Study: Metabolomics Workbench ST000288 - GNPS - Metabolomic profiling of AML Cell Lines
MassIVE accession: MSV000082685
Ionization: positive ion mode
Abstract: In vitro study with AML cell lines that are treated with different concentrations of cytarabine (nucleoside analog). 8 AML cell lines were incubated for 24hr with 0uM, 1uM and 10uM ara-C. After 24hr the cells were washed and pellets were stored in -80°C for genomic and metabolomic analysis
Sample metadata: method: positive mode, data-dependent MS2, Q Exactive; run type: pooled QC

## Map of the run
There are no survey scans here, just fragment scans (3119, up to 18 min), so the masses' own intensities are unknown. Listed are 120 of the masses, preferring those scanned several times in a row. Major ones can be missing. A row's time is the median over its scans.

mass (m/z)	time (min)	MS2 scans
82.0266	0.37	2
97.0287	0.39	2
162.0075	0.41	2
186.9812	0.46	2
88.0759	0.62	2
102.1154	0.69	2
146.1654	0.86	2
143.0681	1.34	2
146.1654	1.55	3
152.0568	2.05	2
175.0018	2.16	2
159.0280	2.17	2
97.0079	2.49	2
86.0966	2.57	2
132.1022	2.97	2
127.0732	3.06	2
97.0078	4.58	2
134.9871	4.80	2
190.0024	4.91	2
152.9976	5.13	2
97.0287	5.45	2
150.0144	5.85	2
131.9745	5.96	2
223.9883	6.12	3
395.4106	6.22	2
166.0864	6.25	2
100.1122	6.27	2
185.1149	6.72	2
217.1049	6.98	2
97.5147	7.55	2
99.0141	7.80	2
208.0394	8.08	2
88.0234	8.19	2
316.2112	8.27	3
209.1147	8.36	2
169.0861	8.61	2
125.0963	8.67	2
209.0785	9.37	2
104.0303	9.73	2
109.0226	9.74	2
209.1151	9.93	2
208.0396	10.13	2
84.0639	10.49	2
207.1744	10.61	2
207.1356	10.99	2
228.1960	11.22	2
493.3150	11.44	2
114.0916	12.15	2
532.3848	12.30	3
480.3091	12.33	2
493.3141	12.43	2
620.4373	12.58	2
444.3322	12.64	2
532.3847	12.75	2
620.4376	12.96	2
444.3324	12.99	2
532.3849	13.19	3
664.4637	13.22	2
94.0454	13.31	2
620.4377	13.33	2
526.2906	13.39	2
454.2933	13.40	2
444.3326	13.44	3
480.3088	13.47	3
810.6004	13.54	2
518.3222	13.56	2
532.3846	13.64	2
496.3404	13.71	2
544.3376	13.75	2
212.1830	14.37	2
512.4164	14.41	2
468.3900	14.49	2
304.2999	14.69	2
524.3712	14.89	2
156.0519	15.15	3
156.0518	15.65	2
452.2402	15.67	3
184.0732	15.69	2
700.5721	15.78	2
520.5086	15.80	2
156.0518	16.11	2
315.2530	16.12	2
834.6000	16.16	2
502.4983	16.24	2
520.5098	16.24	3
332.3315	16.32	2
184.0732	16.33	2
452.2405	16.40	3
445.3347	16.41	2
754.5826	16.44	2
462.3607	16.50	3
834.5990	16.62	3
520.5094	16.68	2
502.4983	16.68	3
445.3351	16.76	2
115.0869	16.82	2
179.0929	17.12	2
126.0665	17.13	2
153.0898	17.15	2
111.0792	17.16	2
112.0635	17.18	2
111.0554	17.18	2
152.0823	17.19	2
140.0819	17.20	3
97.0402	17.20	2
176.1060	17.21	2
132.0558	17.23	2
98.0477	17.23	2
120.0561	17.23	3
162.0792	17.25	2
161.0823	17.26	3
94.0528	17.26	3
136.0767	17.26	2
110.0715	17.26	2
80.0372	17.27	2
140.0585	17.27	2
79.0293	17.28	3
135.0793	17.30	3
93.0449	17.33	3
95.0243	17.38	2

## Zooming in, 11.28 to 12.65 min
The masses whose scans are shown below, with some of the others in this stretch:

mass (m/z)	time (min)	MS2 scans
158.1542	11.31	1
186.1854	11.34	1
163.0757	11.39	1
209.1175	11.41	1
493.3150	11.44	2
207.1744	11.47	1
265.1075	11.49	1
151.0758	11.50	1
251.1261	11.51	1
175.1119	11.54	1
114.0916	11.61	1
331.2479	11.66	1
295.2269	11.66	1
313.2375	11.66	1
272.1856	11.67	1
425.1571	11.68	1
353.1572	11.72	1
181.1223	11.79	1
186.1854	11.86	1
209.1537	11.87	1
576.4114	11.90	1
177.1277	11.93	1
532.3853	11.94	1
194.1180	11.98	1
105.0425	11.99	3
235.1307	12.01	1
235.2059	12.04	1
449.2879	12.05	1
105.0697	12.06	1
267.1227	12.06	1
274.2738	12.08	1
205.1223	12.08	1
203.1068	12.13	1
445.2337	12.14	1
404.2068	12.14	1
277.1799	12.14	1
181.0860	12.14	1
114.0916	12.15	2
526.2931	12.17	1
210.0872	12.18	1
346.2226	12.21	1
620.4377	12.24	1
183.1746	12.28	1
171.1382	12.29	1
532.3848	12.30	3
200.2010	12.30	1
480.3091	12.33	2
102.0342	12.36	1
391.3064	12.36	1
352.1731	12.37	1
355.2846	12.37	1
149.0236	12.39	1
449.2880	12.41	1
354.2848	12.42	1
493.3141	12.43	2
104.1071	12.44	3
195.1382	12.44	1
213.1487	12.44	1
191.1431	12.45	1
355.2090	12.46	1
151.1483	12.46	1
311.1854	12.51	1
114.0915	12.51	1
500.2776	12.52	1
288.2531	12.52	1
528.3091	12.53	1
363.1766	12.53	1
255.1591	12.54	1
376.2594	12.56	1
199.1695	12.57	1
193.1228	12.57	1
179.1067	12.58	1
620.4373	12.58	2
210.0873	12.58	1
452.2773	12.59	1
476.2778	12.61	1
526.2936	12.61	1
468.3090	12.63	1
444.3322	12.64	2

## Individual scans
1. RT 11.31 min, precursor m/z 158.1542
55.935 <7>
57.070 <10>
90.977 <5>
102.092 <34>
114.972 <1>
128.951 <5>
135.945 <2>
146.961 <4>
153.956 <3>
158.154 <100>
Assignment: Likely formula C9H19NO ([M+H]+, ion C9H20NO+). (p = 0.86).
Structure candidates for C9H19NO [M+H]+, most likely first: 3-methyl-N-(2-methylpropyl)butanamide, CC(C)CNC(=O)CC(C)C (6%); N-(2-methylpropyl)pentanamide, CCCCC(=O)NCC(C)C (6%); N,N-dibutylformamide, CCCCN(C=O)CCCC (5%); something else (83%)
Peak formulas, by exact mass: m/z 158.154 C9H20NO+ precursor; m/z 102.092 C5H12NO+ loss of C4H8; m/z 57.070 C4H9+

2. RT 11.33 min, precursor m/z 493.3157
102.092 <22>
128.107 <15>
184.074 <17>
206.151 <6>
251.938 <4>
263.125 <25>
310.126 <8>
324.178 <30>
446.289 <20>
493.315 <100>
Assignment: Formula: undetermined. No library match.

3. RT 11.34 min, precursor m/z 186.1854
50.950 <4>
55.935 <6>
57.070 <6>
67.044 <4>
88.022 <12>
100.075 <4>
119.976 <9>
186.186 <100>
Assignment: Likely formula C11H23NO ([M+H]+, ion C11H24NO+).

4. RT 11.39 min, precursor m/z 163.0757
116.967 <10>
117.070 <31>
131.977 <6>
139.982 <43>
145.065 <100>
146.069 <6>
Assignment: Likely formula C10H10O2 ([M+H]+, ion C10H11O2+). (p = 0.94).
Peak formulas, by exact mass: m/z 145.065 C10H9O+ loss of H2O; m/z 117.070 C9H9+ loss of CH2O2

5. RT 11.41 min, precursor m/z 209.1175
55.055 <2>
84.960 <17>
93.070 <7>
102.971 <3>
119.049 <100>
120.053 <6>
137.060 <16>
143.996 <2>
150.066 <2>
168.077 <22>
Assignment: Likely formula C12H16O3 ([M+H]+, ion C12H17O3+). (p = 0.99).
Peak formulas, by exact mass: m/z 137.060 C8H9O2+ loss of C4H8O; m/z 119.049 C8H7O+ loss of C4H10O2; m/z 93.070 C7H9+

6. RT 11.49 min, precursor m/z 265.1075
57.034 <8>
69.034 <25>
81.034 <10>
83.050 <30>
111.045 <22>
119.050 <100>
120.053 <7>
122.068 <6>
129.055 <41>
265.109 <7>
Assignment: Composition C14H17O5+; not identified further. (p = 1.00).
Peak formulas, by exact mass: m/z 265.109 C14H17O5+ precursor; m/z 129.055 C6H9O3+; m/z 119.050 C8H7O+; m/z 111.045 C6H7O2+; m/z 83.050 C5H7O+; m/z 81.034 C5H5O+; m/z 69.034 C4H5O+; m/z 57.034 C3H5O+

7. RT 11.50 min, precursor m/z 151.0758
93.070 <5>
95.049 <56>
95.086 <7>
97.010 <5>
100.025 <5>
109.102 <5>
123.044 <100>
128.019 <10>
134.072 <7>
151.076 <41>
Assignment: Composition C9H11O2+; not identified further. (p = 1.00).
Structure candidates for C9H10O2 [M+H]+, most likely first: 4-ethoxybenzaldehyde, CCOc1ccc(C=O)cc1 (18%); something else (82%)
Peak formulas, by exact mass: m/z 151.076 C9H11O2+ precursor; m/z 123.044 C7H7O2+ loss of C2H4; m/z 95.086 C7H11+ loss of C2O2; m/z 95.049 C6H7O+ loss of C3H4O; m/z 93.070 C7H9+ loss of C2H2O2

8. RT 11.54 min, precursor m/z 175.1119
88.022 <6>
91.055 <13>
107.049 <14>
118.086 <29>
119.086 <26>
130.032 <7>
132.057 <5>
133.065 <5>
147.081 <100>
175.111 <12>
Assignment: Composition C12H15O+; not identified further. (p = 0.99).
Peak formulas, by exact mass: m/z 175.111 C12H15O+ precursor; m/z 147.081 C10H11O+ loss of C2H4; m/z 133.065 C9H9O+ loss of C3H6; m/z 119.086 C9H11+ loss of C3H4O; m/z 107.049 C7H7O+ loss of C5H8; m/z 91.055 C7H7+ loss of C5H8O

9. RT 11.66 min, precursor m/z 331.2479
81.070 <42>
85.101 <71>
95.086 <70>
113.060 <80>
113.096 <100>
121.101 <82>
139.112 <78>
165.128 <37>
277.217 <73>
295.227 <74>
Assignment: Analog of FA 18:1;O2; mass difference +15.9949, +O. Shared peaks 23, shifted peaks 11. Formula C18H34O5, [M+H]+. The scaffold is a hypothesis.
Peak formulas, by exact mass: m/z 295.227 C18H31O3+ loss of 2 H2O; m/z 277.217 C18H29O2+ loss of 3 H2O; m/z 165.128 C11H17O+; m/z 139.112 C9H15O+; m/z 121.101 C9H13+; m/z 113.096 C7H13O+; m/z 95.086 C7H11+; m/z 85.101 C6H13+; m/z 81.070 C6H9+

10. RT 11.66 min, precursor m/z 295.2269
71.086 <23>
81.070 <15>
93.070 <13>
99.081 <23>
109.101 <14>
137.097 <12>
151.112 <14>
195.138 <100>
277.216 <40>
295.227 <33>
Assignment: Comes out with scan 9, and the two masses fit one molecule, C18H34O5, as [M+H]+ there and [M+H-2H2O]+ here. So this ion is probably C18H31O3+.
Peak formulas, by exact mass: m/z 295.227 C18H31O3+ precursor; m/z 277.216 C18H29O2+ loss of H2O; m/z 195.138 C12H19O2+; m/z 151.112 C10H15O+; m/z 137.097 C9H13O+; m/z 109.101 C8H13+; m/z 99.081 C6H11O+; m/z 93.070 C7H9+; m/z 81.070 C6H9+; m/z 71.086 C5H11+

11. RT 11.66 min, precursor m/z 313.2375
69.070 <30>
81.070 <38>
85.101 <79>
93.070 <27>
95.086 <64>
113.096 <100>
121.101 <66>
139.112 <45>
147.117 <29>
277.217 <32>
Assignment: Comes out with scan 9, and together they fit one molecule, C18H34O5, as [M+H]+ there and [M+H-H2O]+ here. The ion is then C18H33O4+.
Peak formulas, by exact mass: m/z 277.217 C18H29O2+ loss of 2 H2O; m/z 147.117 C11H15+; m/z 139.112 C9H15O+; m/z 121.101 C9H13+; m/z 113.096 C7H13O+; m/z 95.086 C7H11+; m/z 93.070 C7H9+; m/z 85.101 C6H13+; m/z 81.070 C6H9+; m/z 69.070 C5H9+

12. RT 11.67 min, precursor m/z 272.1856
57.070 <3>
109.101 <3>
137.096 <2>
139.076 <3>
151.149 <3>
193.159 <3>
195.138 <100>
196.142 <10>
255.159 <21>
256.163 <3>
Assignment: Composition C14H26NO4+; not identified further. (p = 1.00).
Peak formulas, by exact mass: m/z 255.159 C14H23O4+ loss of NH3; m/z 195.138 C12H19O2+ loss of C2H7NO2

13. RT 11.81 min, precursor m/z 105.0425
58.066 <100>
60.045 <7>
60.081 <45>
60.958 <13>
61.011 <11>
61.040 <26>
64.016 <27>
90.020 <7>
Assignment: Formula: undetermined. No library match.

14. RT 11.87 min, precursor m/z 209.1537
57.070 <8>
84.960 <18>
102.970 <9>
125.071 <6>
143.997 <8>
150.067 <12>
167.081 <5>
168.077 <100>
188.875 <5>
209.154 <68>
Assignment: Best ion formula, uncertain: C13H21O2+. The call may need more than this one scan. Much of the strong signal is not assigned to this ion.

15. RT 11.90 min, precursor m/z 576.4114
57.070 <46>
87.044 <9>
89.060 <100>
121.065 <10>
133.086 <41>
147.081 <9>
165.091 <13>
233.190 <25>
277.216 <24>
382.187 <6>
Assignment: Likely formula C30H54O9 ([M+NH4]+, ion C30H58NO9+). (p = 0.97). Class: Benzene and substituted derivatives.
Structure candidates for C30H54O9 [M+NH4]+, most likely first: Anapoe-X-114, CC(C)(C)CC(C)(C)c1ccc(OCCOCCOCCOCCOCCOCCOCCOCCO)cc1 (59%); something else (41%)
Peak formulas, by exact mass: m/z 277.216 C18H29O2+; m/z 233.190 C16H25O+; m/z 165.091 C10H13O2+; m/z 147.081 C10H11O+; m/z 133.086 C6H13O3+; m/z 121.065 C8H9O+; m/z 89.060 C4H9O2+; m/z 87.044 C4H7O2+; m/z 57.070 C4H9+

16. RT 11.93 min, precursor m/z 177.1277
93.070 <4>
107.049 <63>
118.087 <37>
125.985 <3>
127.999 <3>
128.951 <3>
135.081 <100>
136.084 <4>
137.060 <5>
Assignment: Composition C12H17O+; not identified further. (p = 1.00).
Structure candidates for C12H16O [M+H]+, most likely first: 1-but-3-enyl-4-ethoxybenzene, C=CCCc1ccc(OCC)cc1 (9%); 6-propan-2-yl-3,4-dihydro-2H-chromene, CC(C)c1ccc2c(c1)CCCO2 (3%); something else (88%)
Peak formulas, by exact mass: m/z 135.081 C9H11O+ loss of C3H6; m/z 107.049 C7H7O+ loss of C5H10; m/z 93.070 C7H9+ loss of C5H8O

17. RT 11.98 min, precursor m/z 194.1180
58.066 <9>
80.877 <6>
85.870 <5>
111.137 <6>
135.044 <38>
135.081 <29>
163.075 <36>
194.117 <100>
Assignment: Likely formula C11H15NO2 ([M+H]+, ion C11H16NO2+). (p = 0.84).
Structure candidates for C11H15NO2 [M+H]+, most likely first: 3,4-Methylenedioxy-N-methylamphetamine (MDMA), CNC(C)Cc1ccc2c(c1)OCO2 (6%); CNC(C)Cc1cccc(C(=O)O)c1 (in silico) (4%); something else (90%)
Peak formulas, by exact mass: m/z 194.117 C11H16NO2+ precursor; m/z 163.075 C10H11O2+ loss of CH5N; m/z 135.081 C9H11O+ loss of C2H5NO; m/z 135.044 C8H7O2+ loss of C3H9N; m/z 58.066 C3H8N+

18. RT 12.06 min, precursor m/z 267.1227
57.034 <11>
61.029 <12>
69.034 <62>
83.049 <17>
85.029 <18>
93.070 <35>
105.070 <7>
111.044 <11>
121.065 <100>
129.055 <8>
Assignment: Composition C14H19O5+; not identified further. (p = 1.00).
Structure candidates for C14H20O6 [M+H-H2O]+, most likely first: Cc1ccc(C2OC(CO)C(O)C(C(O)CO)O2)cc1 (6%); Cc1ccc(C2OCC(O)C(C(O)C(O)CO)O2)cc1 (6%); something else (88%)
Peak formulas, by exact mass: m/z 129.055 C6H9O3+; m/z 121.065 C8H9O+; m/z 111.044 C6H7O2+; m/z 105.070 C8H9+; m/z 93.070 C7H9+; m/z 85.029 C4H5O2+; m/z 83.049 C5H7O+; m/z 69.034 C4H5O+; m/z 61.029 C2H5O2+; m/z 57.034 C3H5O+

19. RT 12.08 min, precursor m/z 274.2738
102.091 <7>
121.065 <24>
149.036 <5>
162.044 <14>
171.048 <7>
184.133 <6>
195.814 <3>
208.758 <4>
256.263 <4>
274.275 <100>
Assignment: Best ion formula, uncertain: C16H36NO2+.

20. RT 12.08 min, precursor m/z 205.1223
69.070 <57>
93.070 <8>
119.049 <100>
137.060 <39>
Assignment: Likely formula C13H16O2 ([M+H]+, ion C13H17O2+). (p = 0.89).
Structure candidates for C13H16O2 [M+H]+, most likely first: 4-(cyclopentylmethyl)benzoic acid, O=C(O)c1ccc(CC2CCCC2)cc1 (11%); something else (89%)
Peak formulas, by exact mass: m/z 137.060 C8H9O2+ loss of C5H8; m/z 119.049 C8H7O+ loss of C5H10O; m/z 93.070 C7H9+; m/z 69.070 C5H9+

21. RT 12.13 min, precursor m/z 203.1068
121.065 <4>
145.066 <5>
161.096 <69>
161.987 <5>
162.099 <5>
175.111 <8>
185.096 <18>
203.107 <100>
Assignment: Composition C13H15O2+; not identified further. (p = 1.00).
Peak formulas, by exact mass: m/z 203.107 C13H15O2+ precursor; m/z 185.096 C13H13O+ loss of H2O; m/z 175.111 C12H15O+ loss of CO; m/z 161.096 C11H13O+ loss of C2H2O; m/z 145.066 C10H9O+ loss of C3H6O; m/z 121.065 C8H9O+ loss of C5H6O

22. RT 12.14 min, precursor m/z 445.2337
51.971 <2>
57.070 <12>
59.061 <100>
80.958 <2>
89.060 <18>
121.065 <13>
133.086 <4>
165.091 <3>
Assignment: Composition C24H33N2O6+; not identified further. Another ion of the same compound would help confirm this. (p = 0.93).
Peak formulas, by exact mass: m/z 121.065 C8H9O+; m/z 59.061 C2H7N2+; m/z 57.070 C4H9+

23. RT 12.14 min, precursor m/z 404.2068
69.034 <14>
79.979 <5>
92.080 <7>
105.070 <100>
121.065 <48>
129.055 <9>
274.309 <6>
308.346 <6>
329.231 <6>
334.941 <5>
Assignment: Likely formula C22H26O6 ([M+NH4]+, ion C22H30NO6+). (p = 0.94).
Structure candidates for C22H26O6 [M+NH4]+, most likely first: Cc1ccc(C2OC3COC(c4ccc(C)cc4)OC3C(C(O)CO)O2)cc1 (47%); Cc1ccc(C2OCC(C(O)C(O)C3COC(c4ccc(C)cc4)O3)O2)cc1 (9%); Cc1ccccc1C1OC2COC(c3ccccc3C)OC2C(C(O)CO)O1 (4%); Cc1ccc(C2OCC(C3OC(c4ccc(C)cc4)OC3C(O)CO)O2)cc1 (3%); something else (37%)
Peak formulas, by exact mass: m/z 129.055 C6H9O3+; m/z 121.065 C8H9O+; m/z 105.070 C8H9+; m/z 69.034 C4H5O+

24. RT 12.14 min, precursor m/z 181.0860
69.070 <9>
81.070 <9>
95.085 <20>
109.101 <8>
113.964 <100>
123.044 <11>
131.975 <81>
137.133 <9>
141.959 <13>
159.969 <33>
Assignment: Composition C10H13O3+; not identified further. A better scan would help confirm this. Much of the strong signal is not assigned to this ion.

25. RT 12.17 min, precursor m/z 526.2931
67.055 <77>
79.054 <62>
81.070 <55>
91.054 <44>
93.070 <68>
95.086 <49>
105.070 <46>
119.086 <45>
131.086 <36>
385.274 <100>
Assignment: [M+H]+ of LPE 22:6, C27H44NO7P (rule-based lipid annotation).
Peak formulas, by exact mass: m/z 385.274 C25H37O3+; m/z 131.086 C10H11+; m/z 119.086 C9H11+; m/z 105.070 C8H9+; m/z 95.086 C7H11+; m/z 93.070 C7H9+; m/z 91.054 C7H7+; m/z 81.070 C6H9+; m/z 79.054 C6H7+; m/z 67.055 C5H7+

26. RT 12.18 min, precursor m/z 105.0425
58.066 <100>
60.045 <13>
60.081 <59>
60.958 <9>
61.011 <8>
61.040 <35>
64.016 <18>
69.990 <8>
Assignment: Formula: undetermined. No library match.

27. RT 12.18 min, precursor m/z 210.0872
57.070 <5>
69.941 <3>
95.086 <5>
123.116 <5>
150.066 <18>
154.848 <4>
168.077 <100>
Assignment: Composition C9H12N3O3+; not identified further. (p = 0.99).
Peak formulas, by exact mass: m/z 168.077 C7H10N3O2+ loss of C2H2O; m/z 150.066 C7H8N3O+ loss of C2H4O2; m/z 95.086 C7H11+; m/z 57.070 C4H9+

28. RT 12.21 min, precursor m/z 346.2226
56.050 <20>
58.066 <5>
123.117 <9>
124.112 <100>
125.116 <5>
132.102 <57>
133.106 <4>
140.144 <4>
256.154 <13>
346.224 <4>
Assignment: Best ion formula, uncertain: C17H32NO6+. The call may need more than this one scan. (p = 0.70).
Peak formulas, by exact mass: m/z 346.224 C17H32NO6+ precursor; m/z 256.154 C13H22NO4+ loss of C4H10O2; m/z 132.102 C6H14NO2+; m/z 124.112 C8H14N+; m/z 123.117 C9H15+; m/z 58.066 C3H8N+; m/z 56.050 C3H6N+

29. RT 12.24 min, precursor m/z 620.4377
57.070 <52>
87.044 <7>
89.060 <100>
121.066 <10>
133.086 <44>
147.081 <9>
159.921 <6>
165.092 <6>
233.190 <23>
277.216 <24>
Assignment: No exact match. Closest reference: Nonoxynol-9, CCCCCCCCCc1ccc(OCCOCCOCCOCCOCCOCCOCCOCCOCCO)cc1 ([M+NH4]+ 634.4525), shifted by -14.0157 (-CH2). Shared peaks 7, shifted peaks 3. Likely C32H58O10, observed as [M+NH4]+. Reads as one CH2 fewer (demethylated form or lower homolog). The link is tentative.
Peak formulas, by exact mass: m/z 277.216 C18H29O2+; m/z 233.190 C16H25O+; m/z 165.092 C10H13O2+; m/z 147.081 C10H11O+; m/z 133.086 C6H13O3+; m/z 121.066 C8H9O+; m/z 89.060 C4H9O2+; m/z 87.044 C4H7O2+; m/z 57.070 C4H9+

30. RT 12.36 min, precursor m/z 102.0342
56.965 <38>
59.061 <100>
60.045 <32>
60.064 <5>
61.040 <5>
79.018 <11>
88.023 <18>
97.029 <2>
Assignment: Formula: undetermined. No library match.

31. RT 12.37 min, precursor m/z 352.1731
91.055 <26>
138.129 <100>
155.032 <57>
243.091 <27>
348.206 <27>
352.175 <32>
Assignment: Likely formula C16H27NO6 ([M+Na]+, ion C16H27NNaO6+). A better scan would help confirm this. (p = 0.90).
Peak formulas, by exact mass: m/z 352.175 C16H27NNaO6+ precursor; m/z 155.032 C5H8NaO4+; m/z 138.129 C9H16N+; m/z 91.055 C7H7+

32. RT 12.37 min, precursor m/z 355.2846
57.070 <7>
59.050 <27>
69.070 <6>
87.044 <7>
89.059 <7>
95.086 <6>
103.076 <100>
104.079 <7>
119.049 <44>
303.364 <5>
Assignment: Ion C21H39O4+; neutral C21H38O4, RDBE 3; structure open.
Peak formulas, by exact mass: m/z 119.049 C8H7O+; m/z 103.076 C5H11O2+; m/z 95.086 C7H11+; m/z 87.044 C4H7O2+; m/z 69.070 C5H9+; m/z 59.050 C3H7O+; m/z 57.070 C4H9+

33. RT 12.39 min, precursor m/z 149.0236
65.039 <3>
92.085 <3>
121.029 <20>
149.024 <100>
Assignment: Composition C8H5O3+; not identified further. (p = 0.98).
Peak formulas, by exact mass: m/z 149.024 C8H5O3+ precursor; m/z 121.029 C7H5O2+ loss of CO; m/z 65.039 C5H5+ loss of C3O3

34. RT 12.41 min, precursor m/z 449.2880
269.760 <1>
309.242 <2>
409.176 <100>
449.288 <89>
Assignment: Best ion formula, uncertain: C24H42NaO6+. Another ion of the same compound would help confirm this. Much of the strong signal is not assigned to this ion.

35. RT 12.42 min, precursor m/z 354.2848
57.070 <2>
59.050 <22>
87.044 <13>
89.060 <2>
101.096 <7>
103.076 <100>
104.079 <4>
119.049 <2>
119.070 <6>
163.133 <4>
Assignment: Likely formula C17H36O6 ([M+NH4]+, ion C17H40NO6+). (p = 0.95).
Structure candidates for C17H36O6 [M+NH4]+, most likely first: CCCCOCCOCCOCOCCOCCOCCCC (37%); something else (63%)
Peak formulas, by exact mass: m/z 163.133 C8H19O3+; m/z 119.070 C5H11O3+; m/z 103.076 C5H11O2+; m/z 101.096 C6H13O+; m/z 87.044 C4H7O2+; m/z 59.050 C3H7O+

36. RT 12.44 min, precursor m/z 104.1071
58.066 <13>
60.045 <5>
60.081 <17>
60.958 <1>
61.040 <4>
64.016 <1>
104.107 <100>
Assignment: Composition C5H14NO+; not identified further. (p = 0.98). Class: Organonitrogen compounds. May be an in-source fragment.
Peak formulas, by exact mass: m/z 104.107 C5H14NO+ precursor; m/z 60.081 C3H10N+ loss of C2H4O; m/z 60.045 C2H6NO+ loss of C3H8; m/z 58.066 C3H8N+ loss of C2H6O

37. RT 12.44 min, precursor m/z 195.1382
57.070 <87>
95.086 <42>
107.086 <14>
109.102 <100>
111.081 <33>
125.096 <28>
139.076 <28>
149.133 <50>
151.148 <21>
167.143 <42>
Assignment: Composition C12H19O2+; not identified further. (p = 1.00).
Peak formulas, by exact mass: m/z 167.143 C11H19O+ loss of CO; m/z 151.148 C11H19+ loss of CO2; m/z 149.133 C11H17+ loss of CH2O2; m/z 139.076 C8H11O2+ loss of C4H8; m/z 125.096 C8H13O+ loss of C4H6O; m/z 111.081 C7H11O+ loss of C5H8O; m/z 109.102 C8H13+ loss of C4H6O2; m/z 107.086 C8H11+ loss of C4H8O2; m/z 95.086 C7H11+; m/z 57.070 C4H9+

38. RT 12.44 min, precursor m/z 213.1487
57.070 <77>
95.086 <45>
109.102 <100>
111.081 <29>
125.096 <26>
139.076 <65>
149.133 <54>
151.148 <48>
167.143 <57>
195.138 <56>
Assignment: Likely formula C12H20O3 ([M+H]+, ion C12H21O3+). (p = 0.94).
Peak formulas, by exact mass: m/z 195.138 C12H19O2+ loss of H2O; m/z 167.143 C11H19O+ loss of CH2O2; m/z 151.148 C11H19+ loss of CH2O3; m/z 149.133 C11H17+ loss of CH2O2 + H2O; m/z 139.076 C8H11O2+ loss of C4H10O; m/z 125.096 C8H13O+ loss of C4H8O2; m/z 111.081 C7H11O+; m/z 109.102 C8H13+; m/z 95.086 C7H11+; m/z 57.070 C4H9+

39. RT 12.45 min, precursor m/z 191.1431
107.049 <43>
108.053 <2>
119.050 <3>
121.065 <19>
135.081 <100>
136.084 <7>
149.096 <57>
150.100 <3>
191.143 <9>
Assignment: Composition C13H19O+; not identified further. (p = 1.00).
Peak formulas, by exact mass: m/z 191.143 C13H19O+ precursor; m/z 149.096 C10H13O+ loss of C3H6; m/z 135.081 C9H11O+ loss of C4H8; m/z 121.065 C8H9O+ loss of C5H10; m/z 107.049 C7H7O+ loss of C6H12

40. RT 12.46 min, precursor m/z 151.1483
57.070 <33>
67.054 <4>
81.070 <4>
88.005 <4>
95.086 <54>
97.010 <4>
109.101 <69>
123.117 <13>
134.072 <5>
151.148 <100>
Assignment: Composition C11H19+; not identified further. (p = 1.00).
Peak formulas, by exact mass: m/z 151.148 C11H19+ precursor; m/z 123.117 C9H15+ loss of C2H4; m/z 109.101 C8H13+ loss of C3H6; m/z 95.086 C7H11+ loss of C4H8; m/z 81.070 C6H9+ loss of C5H10; m/z 67.054 C5H7+ loss of C6H12; m/z 57.070 C4H9+ loss of C7H10

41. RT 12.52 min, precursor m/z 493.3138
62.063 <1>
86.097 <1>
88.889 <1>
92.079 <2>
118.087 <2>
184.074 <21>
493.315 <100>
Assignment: Formula: undetermined. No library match.

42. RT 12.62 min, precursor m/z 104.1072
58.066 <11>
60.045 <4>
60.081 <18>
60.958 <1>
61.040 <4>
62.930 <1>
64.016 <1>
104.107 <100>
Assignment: Composition C5H14NO+; not identified further. May be an in-source fragment. (p = 1.00).
Peak formulas, by exact mass: m/z 104.107 C5H14NO+ precursor; m/z 60.081 C3H10N+ loss of C2H4O; m/z 60.045 C2H6NO+ loss of C3H8; m/z 58.066 C3H8N+ loss of C2H6O

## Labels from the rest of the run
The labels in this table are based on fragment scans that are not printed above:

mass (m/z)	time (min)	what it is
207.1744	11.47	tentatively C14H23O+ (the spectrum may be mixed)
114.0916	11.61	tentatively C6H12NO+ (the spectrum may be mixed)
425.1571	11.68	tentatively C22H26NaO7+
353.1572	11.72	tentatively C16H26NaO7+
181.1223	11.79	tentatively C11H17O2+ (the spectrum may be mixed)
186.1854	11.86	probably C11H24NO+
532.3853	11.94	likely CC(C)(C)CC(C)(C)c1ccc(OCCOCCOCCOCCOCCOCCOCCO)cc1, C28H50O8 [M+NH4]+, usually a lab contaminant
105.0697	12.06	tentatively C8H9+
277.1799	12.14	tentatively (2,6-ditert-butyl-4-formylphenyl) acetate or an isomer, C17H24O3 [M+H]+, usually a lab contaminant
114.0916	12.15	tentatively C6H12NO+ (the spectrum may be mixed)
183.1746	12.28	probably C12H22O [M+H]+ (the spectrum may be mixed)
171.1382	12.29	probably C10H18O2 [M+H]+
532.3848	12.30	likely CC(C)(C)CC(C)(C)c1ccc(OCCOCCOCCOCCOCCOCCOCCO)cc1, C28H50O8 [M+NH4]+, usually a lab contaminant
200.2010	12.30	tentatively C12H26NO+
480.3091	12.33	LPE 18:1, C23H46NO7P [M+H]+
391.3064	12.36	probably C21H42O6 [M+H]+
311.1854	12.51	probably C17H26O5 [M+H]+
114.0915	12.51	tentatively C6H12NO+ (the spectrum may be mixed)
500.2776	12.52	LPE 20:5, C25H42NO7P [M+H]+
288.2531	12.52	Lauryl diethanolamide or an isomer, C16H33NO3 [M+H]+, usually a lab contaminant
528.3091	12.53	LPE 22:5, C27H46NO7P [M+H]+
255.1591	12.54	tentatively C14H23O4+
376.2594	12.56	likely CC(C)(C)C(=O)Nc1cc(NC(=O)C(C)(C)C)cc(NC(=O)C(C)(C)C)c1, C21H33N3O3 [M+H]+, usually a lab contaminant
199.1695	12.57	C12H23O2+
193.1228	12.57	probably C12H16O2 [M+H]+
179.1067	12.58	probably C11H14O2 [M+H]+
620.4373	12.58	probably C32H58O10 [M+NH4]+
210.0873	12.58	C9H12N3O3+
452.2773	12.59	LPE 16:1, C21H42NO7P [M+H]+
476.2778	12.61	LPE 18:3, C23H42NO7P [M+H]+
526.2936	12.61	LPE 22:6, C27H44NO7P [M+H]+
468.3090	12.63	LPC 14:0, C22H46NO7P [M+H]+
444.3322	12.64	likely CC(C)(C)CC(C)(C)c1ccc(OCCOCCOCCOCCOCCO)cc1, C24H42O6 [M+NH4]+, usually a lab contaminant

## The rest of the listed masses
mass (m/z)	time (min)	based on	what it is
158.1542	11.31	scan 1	probably C9H19NO [M+H]+
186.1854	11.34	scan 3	probably C11H23NO [M+H]+
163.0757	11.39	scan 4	probably C10H10O2 [M+H]+
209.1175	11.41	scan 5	probably C12H16O3 [M+H]+
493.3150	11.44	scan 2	unknown
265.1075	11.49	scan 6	C14H17O5+
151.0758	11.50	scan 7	C9H11O2+
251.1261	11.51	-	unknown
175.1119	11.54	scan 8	C12H15O+
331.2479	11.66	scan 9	probably C18H34O5 [M+H]+
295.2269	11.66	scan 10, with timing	probably [M+H-2H2O]+ of the molecule that gives 331.2479 (C18H34O5)
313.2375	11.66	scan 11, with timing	probably [M+H-H2O]+ of the molecule that gives 331.2479 (C18H34O5)
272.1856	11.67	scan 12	C14H26NO4+
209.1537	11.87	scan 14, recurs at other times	tentatively C13H21O2+ (the spectrum may be mixed) (perhaps background, or a peak's tail)
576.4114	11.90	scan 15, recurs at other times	probably C30H54O9 [M+NH4]+ (perhaps background, or a peak's tail)
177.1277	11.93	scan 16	C12H17O+
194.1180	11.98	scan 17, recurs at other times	probably C11H15NO2 [M+H]+ (perhaps background, or a peak's tail)
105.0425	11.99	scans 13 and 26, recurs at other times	unknown (perhaps background, or a peak's tail)
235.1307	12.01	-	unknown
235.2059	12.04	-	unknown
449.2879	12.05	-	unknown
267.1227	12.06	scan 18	C14H19O5+
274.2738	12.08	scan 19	tentatively C16H36NO2+
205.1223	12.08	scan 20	probably C13H16O2 [M+H]+
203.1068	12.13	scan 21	C13H15O2+
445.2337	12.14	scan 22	probably C24H33N2O6+
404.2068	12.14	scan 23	probably C22H26O6 [M+NH4]+
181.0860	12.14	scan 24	probably C10H13O3+ (the spectrum may be mixed)
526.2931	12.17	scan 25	LPE 22:6, C27H44NO7P [M+H]+
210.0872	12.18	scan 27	C9H12N3O3+
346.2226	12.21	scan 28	tentatively C17H32NO6+
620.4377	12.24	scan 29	probably C32H58O10 [M+NH4]+
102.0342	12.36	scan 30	unknown
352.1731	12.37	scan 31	probably C16H27NO6 [M+Na]+
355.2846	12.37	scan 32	C21H39O4+
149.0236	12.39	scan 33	C8H5O3+
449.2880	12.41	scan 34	tentatively C24H42NaO6+ (the spectrum may be mixed)
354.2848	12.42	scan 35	probably C17H36O6 [M+NH4]+
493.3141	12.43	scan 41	unknown
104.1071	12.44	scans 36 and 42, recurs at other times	C5H14NO+ (perhaps background, or a peak's tail)
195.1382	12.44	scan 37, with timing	probably [M+H-H2O]+ of the molecule that gives 213.1487 (C12H20O3)
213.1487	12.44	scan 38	probably C12H20O3 [M+H]+
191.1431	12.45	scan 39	C13H19O+
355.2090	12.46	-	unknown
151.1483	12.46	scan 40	C11H19+
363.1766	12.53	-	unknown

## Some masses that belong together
- At 11.66 min, 3 masses probably come from one molecule, C18H34O5: 331.2479 [M+H]+, 313.2375 [M+H-H2O]+ and 295.2269 [M+H-2H2O]+.
- At 12.44 min, 2 masses probably come from one molecule, C12H20O3: 213.1487 [M+H]+ and 195.1382 [M+H-H2O]+.